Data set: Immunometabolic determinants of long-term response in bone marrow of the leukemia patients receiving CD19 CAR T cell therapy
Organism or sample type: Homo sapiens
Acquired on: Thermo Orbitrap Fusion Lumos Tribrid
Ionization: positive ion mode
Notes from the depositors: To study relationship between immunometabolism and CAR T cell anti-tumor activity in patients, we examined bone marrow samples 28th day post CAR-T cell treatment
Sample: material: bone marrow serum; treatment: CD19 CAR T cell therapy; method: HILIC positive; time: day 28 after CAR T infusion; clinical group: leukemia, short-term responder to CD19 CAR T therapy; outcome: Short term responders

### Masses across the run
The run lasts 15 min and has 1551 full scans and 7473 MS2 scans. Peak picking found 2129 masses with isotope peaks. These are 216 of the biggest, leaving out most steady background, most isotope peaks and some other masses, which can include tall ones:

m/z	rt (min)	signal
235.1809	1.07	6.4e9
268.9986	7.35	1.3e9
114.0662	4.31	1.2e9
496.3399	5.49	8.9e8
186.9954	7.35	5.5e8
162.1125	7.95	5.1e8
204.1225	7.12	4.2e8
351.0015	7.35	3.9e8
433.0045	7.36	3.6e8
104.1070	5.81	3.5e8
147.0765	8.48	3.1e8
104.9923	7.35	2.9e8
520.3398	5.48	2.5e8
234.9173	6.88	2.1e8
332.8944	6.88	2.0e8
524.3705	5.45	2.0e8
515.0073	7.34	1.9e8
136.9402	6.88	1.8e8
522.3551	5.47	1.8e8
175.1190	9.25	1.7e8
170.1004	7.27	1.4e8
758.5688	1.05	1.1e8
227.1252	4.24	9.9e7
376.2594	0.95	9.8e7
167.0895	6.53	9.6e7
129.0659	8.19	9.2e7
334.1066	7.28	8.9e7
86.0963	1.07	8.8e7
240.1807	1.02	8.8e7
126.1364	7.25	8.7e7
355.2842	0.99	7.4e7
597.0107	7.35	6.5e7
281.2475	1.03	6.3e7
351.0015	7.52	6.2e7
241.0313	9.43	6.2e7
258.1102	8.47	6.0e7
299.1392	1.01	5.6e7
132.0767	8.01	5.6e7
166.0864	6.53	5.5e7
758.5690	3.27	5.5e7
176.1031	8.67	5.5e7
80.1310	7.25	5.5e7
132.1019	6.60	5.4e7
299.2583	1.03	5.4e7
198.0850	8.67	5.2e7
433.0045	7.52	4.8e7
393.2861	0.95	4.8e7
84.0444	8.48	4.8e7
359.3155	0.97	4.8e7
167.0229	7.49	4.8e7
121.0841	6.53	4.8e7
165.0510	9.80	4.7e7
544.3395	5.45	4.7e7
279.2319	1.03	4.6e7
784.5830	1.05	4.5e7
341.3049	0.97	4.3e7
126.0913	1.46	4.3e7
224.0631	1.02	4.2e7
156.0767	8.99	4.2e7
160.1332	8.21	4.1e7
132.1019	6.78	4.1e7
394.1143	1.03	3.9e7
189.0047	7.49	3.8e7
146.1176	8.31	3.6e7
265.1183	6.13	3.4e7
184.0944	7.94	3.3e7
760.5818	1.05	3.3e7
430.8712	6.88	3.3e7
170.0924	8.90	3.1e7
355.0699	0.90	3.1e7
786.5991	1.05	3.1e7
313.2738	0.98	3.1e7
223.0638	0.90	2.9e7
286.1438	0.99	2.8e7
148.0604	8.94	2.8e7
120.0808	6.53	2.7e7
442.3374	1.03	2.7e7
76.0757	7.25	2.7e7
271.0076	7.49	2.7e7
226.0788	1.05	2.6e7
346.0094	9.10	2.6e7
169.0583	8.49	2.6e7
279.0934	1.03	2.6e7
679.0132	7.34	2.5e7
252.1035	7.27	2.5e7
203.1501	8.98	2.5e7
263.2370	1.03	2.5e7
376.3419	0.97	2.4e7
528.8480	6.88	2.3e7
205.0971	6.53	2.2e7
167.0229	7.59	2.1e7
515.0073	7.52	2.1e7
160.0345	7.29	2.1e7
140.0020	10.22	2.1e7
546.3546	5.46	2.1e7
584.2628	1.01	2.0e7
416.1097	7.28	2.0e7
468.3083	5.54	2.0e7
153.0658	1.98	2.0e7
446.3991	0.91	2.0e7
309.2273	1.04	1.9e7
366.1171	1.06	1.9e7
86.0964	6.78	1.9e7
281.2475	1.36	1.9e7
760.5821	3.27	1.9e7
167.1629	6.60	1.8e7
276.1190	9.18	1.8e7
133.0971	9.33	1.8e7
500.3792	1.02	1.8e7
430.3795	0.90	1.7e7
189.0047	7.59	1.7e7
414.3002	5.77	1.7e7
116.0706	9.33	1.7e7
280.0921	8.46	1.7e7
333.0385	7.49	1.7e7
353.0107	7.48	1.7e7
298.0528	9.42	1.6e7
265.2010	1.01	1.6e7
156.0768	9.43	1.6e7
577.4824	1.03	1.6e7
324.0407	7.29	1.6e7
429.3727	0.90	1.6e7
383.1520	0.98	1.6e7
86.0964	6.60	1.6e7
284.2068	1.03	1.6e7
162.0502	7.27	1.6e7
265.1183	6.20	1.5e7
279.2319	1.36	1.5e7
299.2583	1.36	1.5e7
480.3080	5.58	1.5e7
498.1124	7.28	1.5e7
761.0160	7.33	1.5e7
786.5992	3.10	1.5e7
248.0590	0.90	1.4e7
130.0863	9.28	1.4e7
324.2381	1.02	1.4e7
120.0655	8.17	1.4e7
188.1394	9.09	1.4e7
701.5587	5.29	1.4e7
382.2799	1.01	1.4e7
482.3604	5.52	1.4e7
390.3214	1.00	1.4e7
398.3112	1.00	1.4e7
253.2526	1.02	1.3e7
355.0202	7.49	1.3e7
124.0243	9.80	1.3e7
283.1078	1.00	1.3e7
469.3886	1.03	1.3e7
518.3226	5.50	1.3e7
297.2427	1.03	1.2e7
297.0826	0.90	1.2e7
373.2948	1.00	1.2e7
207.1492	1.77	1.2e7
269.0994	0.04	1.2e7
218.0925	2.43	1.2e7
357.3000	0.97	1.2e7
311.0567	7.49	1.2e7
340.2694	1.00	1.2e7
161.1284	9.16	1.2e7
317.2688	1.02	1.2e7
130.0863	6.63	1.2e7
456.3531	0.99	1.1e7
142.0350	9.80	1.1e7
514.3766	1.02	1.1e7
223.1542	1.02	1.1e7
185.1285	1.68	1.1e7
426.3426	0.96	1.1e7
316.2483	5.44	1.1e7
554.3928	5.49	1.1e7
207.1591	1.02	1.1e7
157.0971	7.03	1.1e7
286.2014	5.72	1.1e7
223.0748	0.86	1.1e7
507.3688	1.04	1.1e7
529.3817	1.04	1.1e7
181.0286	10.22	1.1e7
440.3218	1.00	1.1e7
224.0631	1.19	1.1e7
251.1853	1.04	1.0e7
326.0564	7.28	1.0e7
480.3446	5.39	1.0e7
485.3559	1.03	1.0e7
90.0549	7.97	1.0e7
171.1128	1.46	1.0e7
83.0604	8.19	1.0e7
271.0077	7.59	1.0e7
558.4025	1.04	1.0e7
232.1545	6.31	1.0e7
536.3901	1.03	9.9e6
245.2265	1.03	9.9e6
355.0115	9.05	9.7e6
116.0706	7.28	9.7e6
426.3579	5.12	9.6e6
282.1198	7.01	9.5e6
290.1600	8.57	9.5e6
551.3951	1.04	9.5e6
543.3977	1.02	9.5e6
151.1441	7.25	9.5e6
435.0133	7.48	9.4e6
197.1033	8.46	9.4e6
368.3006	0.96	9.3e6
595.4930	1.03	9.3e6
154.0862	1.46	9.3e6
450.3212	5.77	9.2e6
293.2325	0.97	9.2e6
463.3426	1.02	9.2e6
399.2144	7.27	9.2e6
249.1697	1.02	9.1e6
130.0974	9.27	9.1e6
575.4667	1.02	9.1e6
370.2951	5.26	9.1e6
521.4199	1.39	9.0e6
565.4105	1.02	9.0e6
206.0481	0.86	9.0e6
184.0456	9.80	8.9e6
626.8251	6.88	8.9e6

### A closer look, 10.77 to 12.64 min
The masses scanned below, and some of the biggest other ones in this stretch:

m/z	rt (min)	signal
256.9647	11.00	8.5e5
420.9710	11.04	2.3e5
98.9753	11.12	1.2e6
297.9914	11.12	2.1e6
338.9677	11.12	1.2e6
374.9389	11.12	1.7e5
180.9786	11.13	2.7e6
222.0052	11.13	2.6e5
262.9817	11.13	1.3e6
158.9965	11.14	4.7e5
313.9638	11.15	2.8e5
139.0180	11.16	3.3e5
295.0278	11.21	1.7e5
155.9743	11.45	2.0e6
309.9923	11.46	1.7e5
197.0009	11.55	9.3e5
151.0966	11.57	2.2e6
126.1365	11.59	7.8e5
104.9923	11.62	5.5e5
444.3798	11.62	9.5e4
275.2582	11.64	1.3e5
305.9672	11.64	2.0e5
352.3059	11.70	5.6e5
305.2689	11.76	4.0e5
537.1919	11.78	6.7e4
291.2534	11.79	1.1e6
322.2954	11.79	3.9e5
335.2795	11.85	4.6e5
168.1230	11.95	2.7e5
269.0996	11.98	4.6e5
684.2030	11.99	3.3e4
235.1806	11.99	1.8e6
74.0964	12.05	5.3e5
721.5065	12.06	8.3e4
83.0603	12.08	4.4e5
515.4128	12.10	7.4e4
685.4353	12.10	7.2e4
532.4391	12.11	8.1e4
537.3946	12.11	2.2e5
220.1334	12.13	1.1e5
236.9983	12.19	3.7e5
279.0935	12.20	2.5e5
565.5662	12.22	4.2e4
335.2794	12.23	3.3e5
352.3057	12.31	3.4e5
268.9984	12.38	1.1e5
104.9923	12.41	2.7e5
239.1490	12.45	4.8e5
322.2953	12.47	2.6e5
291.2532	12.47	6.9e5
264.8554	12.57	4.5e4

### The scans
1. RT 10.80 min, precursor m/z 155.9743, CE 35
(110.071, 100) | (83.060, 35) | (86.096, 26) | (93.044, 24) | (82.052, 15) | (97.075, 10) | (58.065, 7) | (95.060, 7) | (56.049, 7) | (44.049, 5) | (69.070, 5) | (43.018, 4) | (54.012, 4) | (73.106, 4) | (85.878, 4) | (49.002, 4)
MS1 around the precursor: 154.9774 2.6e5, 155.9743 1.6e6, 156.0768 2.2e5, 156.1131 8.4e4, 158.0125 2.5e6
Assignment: Formula: undetermined. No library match.

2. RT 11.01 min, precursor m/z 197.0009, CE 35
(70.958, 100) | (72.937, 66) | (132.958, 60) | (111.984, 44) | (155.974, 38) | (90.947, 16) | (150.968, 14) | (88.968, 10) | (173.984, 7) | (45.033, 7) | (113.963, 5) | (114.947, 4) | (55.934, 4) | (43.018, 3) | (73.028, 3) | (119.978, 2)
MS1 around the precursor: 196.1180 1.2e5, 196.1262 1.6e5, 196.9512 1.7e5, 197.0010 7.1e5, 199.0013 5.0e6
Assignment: Reads as inorganic or metal-containing ion. Estimated probability 0.80.

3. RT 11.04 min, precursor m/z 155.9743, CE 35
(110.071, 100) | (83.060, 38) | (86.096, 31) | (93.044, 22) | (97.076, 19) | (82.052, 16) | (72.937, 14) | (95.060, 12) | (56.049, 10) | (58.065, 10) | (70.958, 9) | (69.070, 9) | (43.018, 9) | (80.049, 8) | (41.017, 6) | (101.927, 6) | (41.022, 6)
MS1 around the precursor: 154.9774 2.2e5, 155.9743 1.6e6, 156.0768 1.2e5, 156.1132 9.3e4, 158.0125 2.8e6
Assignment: Formula: undetermined. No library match.

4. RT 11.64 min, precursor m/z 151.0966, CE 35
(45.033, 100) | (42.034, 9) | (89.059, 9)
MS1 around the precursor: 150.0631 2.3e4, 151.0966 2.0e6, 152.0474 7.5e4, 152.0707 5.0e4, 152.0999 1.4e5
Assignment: Likely Triethylene glycol, OCCOCCOCCO (C6H14O4, [M+H]+). Estimated probability 0.77.
Peaks:
  45.033: C2H5O+ loss of C4H10O3
  89.059: C4H9O2+ (*CCOCCO)
Possible structures for C6H14O4 [M+H]+ (probability):
  Triethylene glycol, OCCOCCOCCO (0.77)
  none of these (0.23)

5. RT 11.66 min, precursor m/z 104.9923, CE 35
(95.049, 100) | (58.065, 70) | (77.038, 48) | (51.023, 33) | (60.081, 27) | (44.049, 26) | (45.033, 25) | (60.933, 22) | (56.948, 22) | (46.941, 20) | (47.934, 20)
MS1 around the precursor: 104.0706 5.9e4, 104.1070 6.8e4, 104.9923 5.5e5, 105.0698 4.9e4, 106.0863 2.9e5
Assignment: Formula: undetermined. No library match.

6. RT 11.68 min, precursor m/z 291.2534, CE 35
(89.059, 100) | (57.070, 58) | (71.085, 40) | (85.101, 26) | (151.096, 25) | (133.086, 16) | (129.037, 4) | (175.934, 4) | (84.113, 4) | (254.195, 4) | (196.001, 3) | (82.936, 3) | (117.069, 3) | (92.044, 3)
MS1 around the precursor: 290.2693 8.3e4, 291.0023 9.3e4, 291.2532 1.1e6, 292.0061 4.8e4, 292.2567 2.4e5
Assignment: Likely 2-[2-(2-decoxyethoxy)ethoxy]ethanol, CCCCCCCCCCOCCOCCOCCO or a close isomer (C16H34O4, [M+H]+). Estimated probability 0.72. Class: Organooxygen compounds.
Peaks:
  57.070: C4H9+
  71.085: C5H11+
  85.101: C6H13+
  151.096: C6H15O4+ loss of C10H20

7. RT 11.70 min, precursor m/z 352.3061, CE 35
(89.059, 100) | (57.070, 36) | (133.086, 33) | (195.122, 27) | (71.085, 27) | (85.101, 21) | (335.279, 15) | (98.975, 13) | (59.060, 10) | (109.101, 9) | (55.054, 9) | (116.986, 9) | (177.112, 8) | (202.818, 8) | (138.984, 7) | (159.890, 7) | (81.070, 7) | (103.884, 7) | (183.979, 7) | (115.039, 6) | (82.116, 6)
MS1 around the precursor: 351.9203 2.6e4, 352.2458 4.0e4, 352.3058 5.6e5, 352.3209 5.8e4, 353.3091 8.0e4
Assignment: [M+NH4]+ of C18H38O5; a weak lead is 2-[2-[2-(2-decoxyethoxy)ethoxy]ethoxy]ethanol, CCCCCCCCCCOCCOCCOCCOCCO or something close to it. Estimated probability 0.55.
Peaks:
  55.054: C4H7+
  57.070: C4H9+
  71.085: C5H11+
  81.070: C6H9+
  85.101: C6H13+
  109.101: C8H13+
  115.039: C5H7O3+
  195.122: C8H19O5+ loss of C10H23N
  335.279: C18H39O5+ loss of NH3

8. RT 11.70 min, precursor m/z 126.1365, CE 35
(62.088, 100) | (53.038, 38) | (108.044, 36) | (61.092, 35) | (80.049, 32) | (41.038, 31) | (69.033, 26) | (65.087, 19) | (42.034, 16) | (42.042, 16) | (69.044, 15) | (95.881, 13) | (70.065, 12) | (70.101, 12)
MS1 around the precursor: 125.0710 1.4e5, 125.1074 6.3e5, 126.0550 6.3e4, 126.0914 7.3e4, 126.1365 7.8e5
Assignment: Formula: undetermined. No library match.

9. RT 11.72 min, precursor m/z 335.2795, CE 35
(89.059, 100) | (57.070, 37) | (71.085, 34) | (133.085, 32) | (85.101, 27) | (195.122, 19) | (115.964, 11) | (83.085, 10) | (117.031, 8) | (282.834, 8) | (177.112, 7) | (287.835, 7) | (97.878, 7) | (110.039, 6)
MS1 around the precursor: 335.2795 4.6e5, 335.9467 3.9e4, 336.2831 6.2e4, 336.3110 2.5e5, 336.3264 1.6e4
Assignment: [M+H]+ of C18H38O5; a weak lead is 2-[2-[2-(2-decoxyethoxy)ethoxy]ethoxy]ethanol, CCCCCCCCCCOCCOCCOCCOCCO or something close to it. Estimated probability 0.54.
Peaks:
  57.070: C4H9+
  71.085: C5H11+
  83.085: C6H11+
  85.101: C6H13+
  195.122: C8H19O5+ loss of C10H20

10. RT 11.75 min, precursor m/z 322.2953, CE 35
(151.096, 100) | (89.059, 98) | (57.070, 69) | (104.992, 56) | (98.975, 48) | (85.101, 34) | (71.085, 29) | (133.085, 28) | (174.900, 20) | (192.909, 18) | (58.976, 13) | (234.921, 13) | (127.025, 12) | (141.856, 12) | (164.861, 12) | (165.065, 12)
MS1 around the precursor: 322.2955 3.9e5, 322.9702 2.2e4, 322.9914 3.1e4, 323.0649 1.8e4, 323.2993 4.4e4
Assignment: [M+NH4]+ of C17H36O4; a weak lead is 2-[2-(2-undecoxyethoxy)ethoxy]ethanol, CCCCCCCCCCCOCCOCCOCCO or something close to it. Estimated probability 0.60.
Peaks:
  57.070: C4H9+
  71.085: C5H11+
  85.101: C6H13+
  151.096: C6H15O4+ loss of C11H25N

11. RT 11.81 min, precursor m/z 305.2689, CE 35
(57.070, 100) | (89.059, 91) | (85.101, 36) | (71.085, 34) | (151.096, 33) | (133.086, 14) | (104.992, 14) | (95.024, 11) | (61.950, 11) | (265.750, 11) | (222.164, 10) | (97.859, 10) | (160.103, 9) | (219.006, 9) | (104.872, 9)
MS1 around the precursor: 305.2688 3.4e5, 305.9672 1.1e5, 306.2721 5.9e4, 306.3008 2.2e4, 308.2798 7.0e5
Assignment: [M+H]+ of C17H36O4; a weak lead is 2-[2-(2-undecoxyethoxy)ethoxy]ethanol, CCCCCCCCCCCOCCOCCOCCO or something close to it. Estimated probability 0.52. Class: Organooxygen compounds.
Peaks:
  57.070: C4H9+
  71.085: C5H11+
  85.101: C6H13+
  151.096: C6H15O4+ loss of C11H22
Possible structures for C17H36O4 [M+H]+ (probability):
  2-[2-(2-undecoxyethoxy)ethoxy]ethanol, CCCCCCCCCCCOCCOCCOCCO (0.40)
  2-[2-[2-(2-methyldecoxy)ethoxy]ethoxy]ethanol, CCCCCCCCC(C)COCCOCCOCCO (0.04)
  none of these (0.56)

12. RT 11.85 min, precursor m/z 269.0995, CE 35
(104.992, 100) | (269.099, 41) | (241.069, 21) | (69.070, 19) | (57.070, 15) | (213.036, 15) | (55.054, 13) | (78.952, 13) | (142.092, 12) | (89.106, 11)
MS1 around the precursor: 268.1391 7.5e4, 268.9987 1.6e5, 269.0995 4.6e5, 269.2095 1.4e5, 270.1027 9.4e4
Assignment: Composition C17H17OS+; not identified further. A better scan would help confirm this.

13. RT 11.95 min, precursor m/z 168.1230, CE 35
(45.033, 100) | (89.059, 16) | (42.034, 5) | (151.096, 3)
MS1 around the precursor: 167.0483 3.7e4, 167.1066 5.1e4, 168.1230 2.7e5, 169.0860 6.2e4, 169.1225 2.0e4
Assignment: Likely Triethylene glycol, OCCOCCOCCO (C6H14O4, [M+NH4]+). Estimated probability 0.78. Class: Organooxygen compounds.
Peaks:
  45.033: C2H5O+
  89.059: C4H9O2+ (*CCOCCO)
Possible structures for C6H14O4 [M+NH4]+ (probability):
  Triethylene glycol, OCCOCCOCCO (0.78)
  none of these (0.22)

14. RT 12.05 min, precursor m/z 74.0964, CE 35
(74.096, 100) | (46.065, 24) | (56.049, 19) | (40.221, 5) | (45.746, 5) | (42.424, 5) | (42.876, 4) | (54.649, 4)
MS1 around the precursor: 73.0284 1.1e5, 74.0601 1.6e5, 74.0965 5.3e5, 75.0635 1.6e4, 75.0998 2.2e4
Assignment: Composition C4H12N+; not identified further.

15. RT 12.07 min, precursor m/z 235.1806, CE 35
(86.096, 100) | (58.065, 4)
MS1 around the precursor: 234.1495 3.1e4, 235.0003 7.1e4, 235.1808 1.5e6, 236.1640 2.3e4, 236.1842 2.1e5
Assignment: Ion C14H23N2O+, likely [M+H]+ of C14H22N2O; structure open. Estimated probability 0.99.
Peaks:
  86.096: C5H12N+ loss of C9H11NO

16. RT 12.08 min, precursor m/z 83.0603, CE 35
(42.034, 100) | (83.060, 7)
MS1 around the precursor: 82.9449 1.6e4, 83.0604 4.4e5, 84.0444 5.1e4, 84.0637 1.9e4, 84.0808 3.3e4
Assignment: Composition C4H7N2+; not identified further. Estimated probability 0.99.
Peaks:
  42.034: C2H4N+ loss of C2H3N
  83.060: C4H7N2+ (precursor)

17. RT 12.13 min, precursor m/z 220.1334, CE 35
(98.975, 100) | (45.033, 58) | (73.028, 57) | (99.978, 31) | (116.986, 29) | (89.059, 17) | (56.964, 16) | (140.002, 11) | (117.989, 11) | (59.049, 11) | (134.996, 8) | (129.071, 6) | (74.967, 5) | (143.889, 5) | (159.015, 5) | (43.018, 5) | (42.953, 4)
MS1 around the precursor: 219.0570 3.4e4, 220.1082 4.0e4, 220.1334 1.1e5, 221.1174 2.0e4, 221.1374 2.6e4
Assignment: By mass alone: 89.059 C4H9O2+, 73.028 C3H5O2+, 59.049 C3H7O+, 45.033 C2H5O+, 43.018 C2H3O+. Often a marker: 89.059 (polyethylene glycol unit); isomers are possible. Formula: undetermined. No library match.

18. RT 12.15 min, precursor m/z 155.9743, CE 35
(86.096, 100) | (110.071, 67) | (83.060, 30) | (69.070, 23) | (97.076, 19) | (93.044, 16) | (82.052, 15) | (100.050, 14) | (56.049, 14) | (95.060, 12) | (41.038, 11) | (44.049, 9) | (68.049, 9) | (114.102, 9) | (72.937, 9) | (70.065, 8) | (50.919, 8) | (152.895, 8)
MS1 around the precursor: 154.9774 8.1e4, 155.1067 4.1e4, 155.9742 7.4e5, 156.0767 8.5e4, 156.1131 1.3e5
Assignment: Formula: undetermined. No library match.

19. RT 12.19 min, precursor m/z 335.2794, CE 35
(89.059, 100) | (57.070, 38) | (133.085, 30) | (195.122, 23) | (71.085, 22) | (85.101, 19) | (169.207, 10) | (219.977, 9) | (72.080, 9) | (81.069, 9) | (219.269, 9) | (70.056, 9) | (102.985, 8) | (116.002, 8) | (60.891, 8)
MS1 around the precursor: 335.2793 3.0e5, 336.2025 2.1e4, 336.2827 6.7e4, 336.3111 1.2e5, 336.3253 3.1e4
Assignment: [M+H]+ of C18H38O5; a weak lead is 2-[2-[2-(2-decoxyethoxy)ethoxy]ethoxy]ethanol, CCCCCCCCCCOCCOCCOCCOCCO or something close to it. Estimated probability 0.53.
Peaks:
  57.070: C4H9+
  71.085: C5H11+
  81.069: C6H9+
  85.101: C6H13+
  195.122: C8H19O5+ loss of C10H20

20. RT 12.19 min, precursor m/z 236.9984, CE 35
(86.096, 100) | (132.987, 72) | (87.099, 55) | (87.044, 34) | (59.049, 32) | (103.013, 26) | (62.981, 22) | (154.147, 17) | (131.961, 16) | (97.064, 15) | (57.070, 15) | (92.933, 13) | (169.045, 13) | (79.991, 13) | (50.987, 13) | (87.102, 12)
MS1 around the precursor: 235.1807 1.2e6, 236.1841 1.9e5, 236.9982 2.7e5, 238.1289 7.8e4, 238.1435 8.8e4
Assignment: Formula: undetermined. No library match.

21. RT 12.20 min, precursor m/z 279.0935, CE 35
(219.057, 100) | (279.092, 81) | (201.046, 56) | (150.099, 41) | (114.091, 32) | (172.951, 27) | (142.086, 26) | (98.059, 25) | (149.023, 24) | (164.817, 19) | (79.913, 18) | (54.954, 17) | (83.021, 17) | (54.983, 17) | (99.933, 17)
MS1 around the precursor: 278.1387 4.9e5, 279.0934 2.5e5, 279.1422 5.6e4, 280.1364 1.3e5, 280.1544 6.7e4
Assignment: Mass differences fit C6H6 to 201.046. By mass alone: 114.091 C6H12NO+, 98.059 C5H8NO+. Formula: undetermined. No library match.

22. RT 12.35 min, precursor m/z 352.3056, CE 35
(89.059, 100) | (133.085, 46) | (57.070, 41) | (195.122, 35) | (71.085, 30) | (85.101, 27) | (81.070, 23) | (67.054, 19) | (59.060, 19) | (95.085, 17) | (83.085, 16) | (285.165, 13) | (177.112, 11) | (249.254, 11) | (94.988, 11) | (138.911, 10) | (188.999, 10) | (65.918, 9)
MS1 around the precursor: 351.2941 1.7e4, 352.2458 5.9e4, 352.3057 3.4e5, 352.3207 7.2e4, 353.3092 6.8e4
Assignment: [M+NH4]+ of C18H38O5; a weak lead is 2-[2-[2-(2-decoxyethoxy)ethoxy]ethoxy]ethanol, CCCCCCCCCCOCCOCCOCCOCCO or something close to it. Estimated probability 0.54.
Peaks:
  57.070: C4H9+
  67.054: C5H7+
  71.085: C5H11+
  81.070: C6H9+
  83.085: C6H11+
  85.101: C6H13+
  95.085: C7H11+
  195.122: C8H19O5+ loss of C10H23N

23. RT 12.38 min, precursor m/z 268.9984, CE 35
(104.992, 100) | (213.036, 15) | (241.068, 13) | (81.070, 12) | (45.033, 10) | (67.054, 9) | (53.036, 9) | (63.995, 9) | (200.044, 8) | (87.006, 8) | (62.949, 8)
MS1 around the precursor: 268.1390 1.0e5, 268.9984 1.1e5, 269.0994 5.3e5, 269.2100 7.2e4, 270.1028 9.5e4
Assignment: By mass alone: 67.054 C5H7+, 45.033 C2H5O+. Formula: undetermined. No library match. The spectrum may be mixed.

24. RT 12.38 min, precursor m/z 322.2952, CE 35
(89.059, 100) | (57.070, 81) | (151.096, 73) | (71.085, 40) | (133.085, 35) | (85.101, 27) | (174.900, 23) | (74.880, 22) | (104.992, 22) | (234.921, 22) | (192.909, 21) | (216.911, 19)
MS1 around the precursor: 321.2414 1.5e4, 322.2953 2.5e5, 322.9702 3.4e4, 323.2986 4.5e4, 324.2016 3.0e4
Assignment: [M+NH4]+ of C17H36O4; a weak lead is 2-[2-(2-undecoxyethoxy)ethoxy]ethanol, CCCCCCCCCCCOCCOCCOCCO or something close to it. Estimated probability 0.52. Class: Organooxygen compounds.
Peaks:
  57.070: C4H9+
  71.085: C5H11+
  85.101: C6H13+
  151.096: C6H15O4+ loss of C11H25N
Possible structures for C17H36O4 [M+NH4]+ (probability):
  2-[2-(2-undecoxyethoxy)ethoxy]ethanol, CCCCCCCCCCCOCCOCCOCCO (0.40)
  none of these (0.60)

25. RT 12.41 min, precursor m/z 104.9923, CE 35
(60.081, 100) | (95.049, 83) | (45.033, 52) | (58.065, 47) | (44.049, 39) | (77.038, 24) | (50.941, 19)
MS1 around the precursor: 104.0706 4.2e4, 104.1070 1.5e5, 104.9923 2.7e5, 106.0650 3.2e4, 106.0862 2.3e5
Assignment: Formula: undetermined. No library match.

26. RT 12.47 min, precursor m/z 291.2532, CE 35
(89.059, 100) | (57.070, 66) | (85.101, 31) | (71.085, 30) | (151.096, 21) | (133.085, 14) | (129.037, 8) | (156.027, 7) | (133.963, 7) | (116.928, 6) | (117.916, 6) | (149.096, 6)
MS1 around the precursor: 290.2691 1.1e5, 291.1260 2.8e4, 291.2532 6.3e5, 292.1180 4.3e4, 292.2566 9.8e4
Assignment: Likely 2-[2-(2-decoxyethoxy)ethoxy]ethanol, CCCCCCCCCCOCCOCCOCCO or a close isomer (C16H34O4, [M+H]+). Estimated probability 0.72.
Peaks:
  57.070: C4H9+
  71.085: C5H11+
  85.101: C6H13+
  151.096: C6H15O4+ loss of C10H20

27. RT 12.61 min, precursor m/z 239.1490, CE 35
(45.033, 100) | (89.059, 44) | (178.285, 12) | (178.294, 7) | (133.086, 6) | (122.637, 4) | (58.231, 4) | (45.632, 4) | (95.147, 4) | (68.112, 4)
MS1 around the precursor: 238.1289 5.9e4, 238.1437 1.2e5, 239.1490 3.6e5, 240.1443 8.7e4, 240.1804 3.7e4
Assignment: Likely pentaethylene glycol, OCCOCCOCCOCCOCCO or a close isomer (C10H22O6, [M+H]+). Estimated probability 0.80.
Peaks:
  45.033: C2H5O+ loss of C8H18O5
  89.059: C4H9O2+ loss of C6H14O4
  133.086: C6H13O3+ loss of C4H10O3
Possible structures for C10H22O6 [M+H]+ (probability):
  pentaethylene glycol, OCCOCCOCCOCCOCCO (0.49)
  none of these (0.51)

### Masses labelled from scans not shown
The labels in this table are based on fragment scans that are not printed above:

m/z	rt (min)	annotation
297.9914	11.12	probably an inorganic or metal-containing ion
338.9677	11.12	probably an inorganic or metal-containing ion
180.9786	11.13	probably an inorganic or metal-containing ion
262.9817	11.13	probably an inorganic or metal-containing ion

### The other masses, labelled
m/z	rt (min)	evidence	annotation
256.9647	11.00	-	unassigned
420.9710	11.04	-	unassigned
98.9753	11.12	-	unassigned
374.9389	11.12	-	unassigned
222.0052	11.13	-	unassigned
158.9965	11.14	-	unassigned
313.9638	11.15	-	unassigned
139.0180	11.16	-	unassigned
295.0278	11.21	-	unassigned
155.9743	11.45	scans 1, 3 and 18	unassigned
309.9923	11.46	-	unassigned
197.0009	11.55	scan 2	probably an inorganic or metal-containing ion
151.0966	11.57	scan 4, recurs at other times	likely Triethylene glycol, C6H14O4 [M+H]+, usually a lab contaminant (perhaps background, or a peak's tail)
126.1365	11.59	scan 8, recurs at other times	unassigned (perhaps background, or a peak's tail)
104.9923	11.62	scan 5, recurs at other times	unassigned (perhaps background, or a peak's tail)
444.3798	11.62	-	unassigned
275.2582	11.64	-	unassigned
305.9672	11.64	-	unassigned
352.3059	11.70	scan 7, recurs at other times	tentatively 2-[2-[2-(2-decoxyethoxy)ethoxy]ethoxy]ethanol or an isomer, C18H38O5 [M+NH4]+, usually a lab contaminant (perhaps background, or a peak's tail)
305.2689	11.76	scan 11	tentatively 2-[2-(2-undecoxyethoxy)ethoxy]ethanol or an isomer, C17H36O4 [M+H]+, usually a lab contaminant
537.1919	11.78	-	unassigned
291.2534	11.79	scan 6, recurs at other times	likely 2-[2-(2-decoxyethoxy)ethoxy]ethanol or an isomer, C16H34O4 [M+H]+, usually a lab contaminant (perhaps background, or a peak's tail)
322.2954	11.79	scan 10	tentatively 2-[2-(2-undecoxyethoxy)ethoxy]ethanol or an isomer, C17H36O4 [M+NH4]+, usually a lab contaminant
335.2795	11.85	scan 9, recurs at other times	tentatively 2-[2-[2-(2-decoxyethoxy)ethoxy]ethoxy]ethanol or an isomer, C18H38O5 [M+H]+, usually a lab contaminant (perhaps background, or a peak's tail)
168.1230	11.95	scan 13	likely Triethylene glycol, C6H14O4 [M+NH4]+, usually a lab contaminant
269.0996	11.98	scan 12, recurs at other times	probably C17H17OS+ (perhaps background, or a peak's tail)
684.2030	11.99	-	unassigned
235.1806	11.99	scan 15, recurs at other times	probably C14H22N2O [M+H]+ (perhaps background, or a peak's tail)
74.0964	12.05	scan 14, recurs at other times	probably C4H12N+ (perhaps background, or a peak's tail)
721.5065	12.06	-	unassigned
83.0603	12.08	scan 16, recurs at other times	C4H7N2+ (perhaps background, or a peak's tail)
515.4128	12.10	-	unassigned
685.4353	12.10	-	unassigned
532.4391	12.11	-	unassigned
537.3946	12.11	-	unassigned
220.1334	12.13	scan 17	unassigned
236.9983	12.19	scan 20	unassigned
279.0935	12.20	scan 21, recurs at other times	unassigned (perhaps background, or a peak's tail)
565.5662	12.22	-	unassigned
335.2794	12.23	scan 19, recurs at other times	tentatively 2-[2-[2-(2-decoxyethoxy)ethoxy]ethoxy]ethanol or an isomer, C18H38O5 [M+H]+, usually a lab contaminant (perhaps background, or a peak's tail)
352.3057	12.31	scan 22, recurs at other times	tentatively 2-[2-[2-(2-decoxyethoxy)ethoxy]ethoxy]ethanol or an isomer, C18H38O5 [M+NH4]+, usually a lab contaminant (perhaps background, or a peak's tail)
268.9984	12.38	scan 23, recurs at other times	unassigned (perhaps background, or a peak's tail)
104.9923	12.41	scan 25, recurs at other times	unassigned (perhaps background, or a peak's tail)
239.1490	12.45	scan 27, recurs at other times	likely pentaethylene glycol or an isomer, C10H22O6 [M+H]+, usually a lab contaminant (perhaps background, or a peak's tail)
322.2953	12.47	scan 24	tentatively 2-[2-(2-undecoxyethoxy)ethoxy]ethanol or an isomer, C17H36O4 [M+NH4]+, usually a lab contaminant
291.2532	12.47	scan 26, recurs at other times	likely 2-[2-(2-decoxyethoxy)ethoxy]ethanol or an isomer, C16H34O4 [M+H]+, usually a lab contaminant (perhaps background, or a peak's tail)
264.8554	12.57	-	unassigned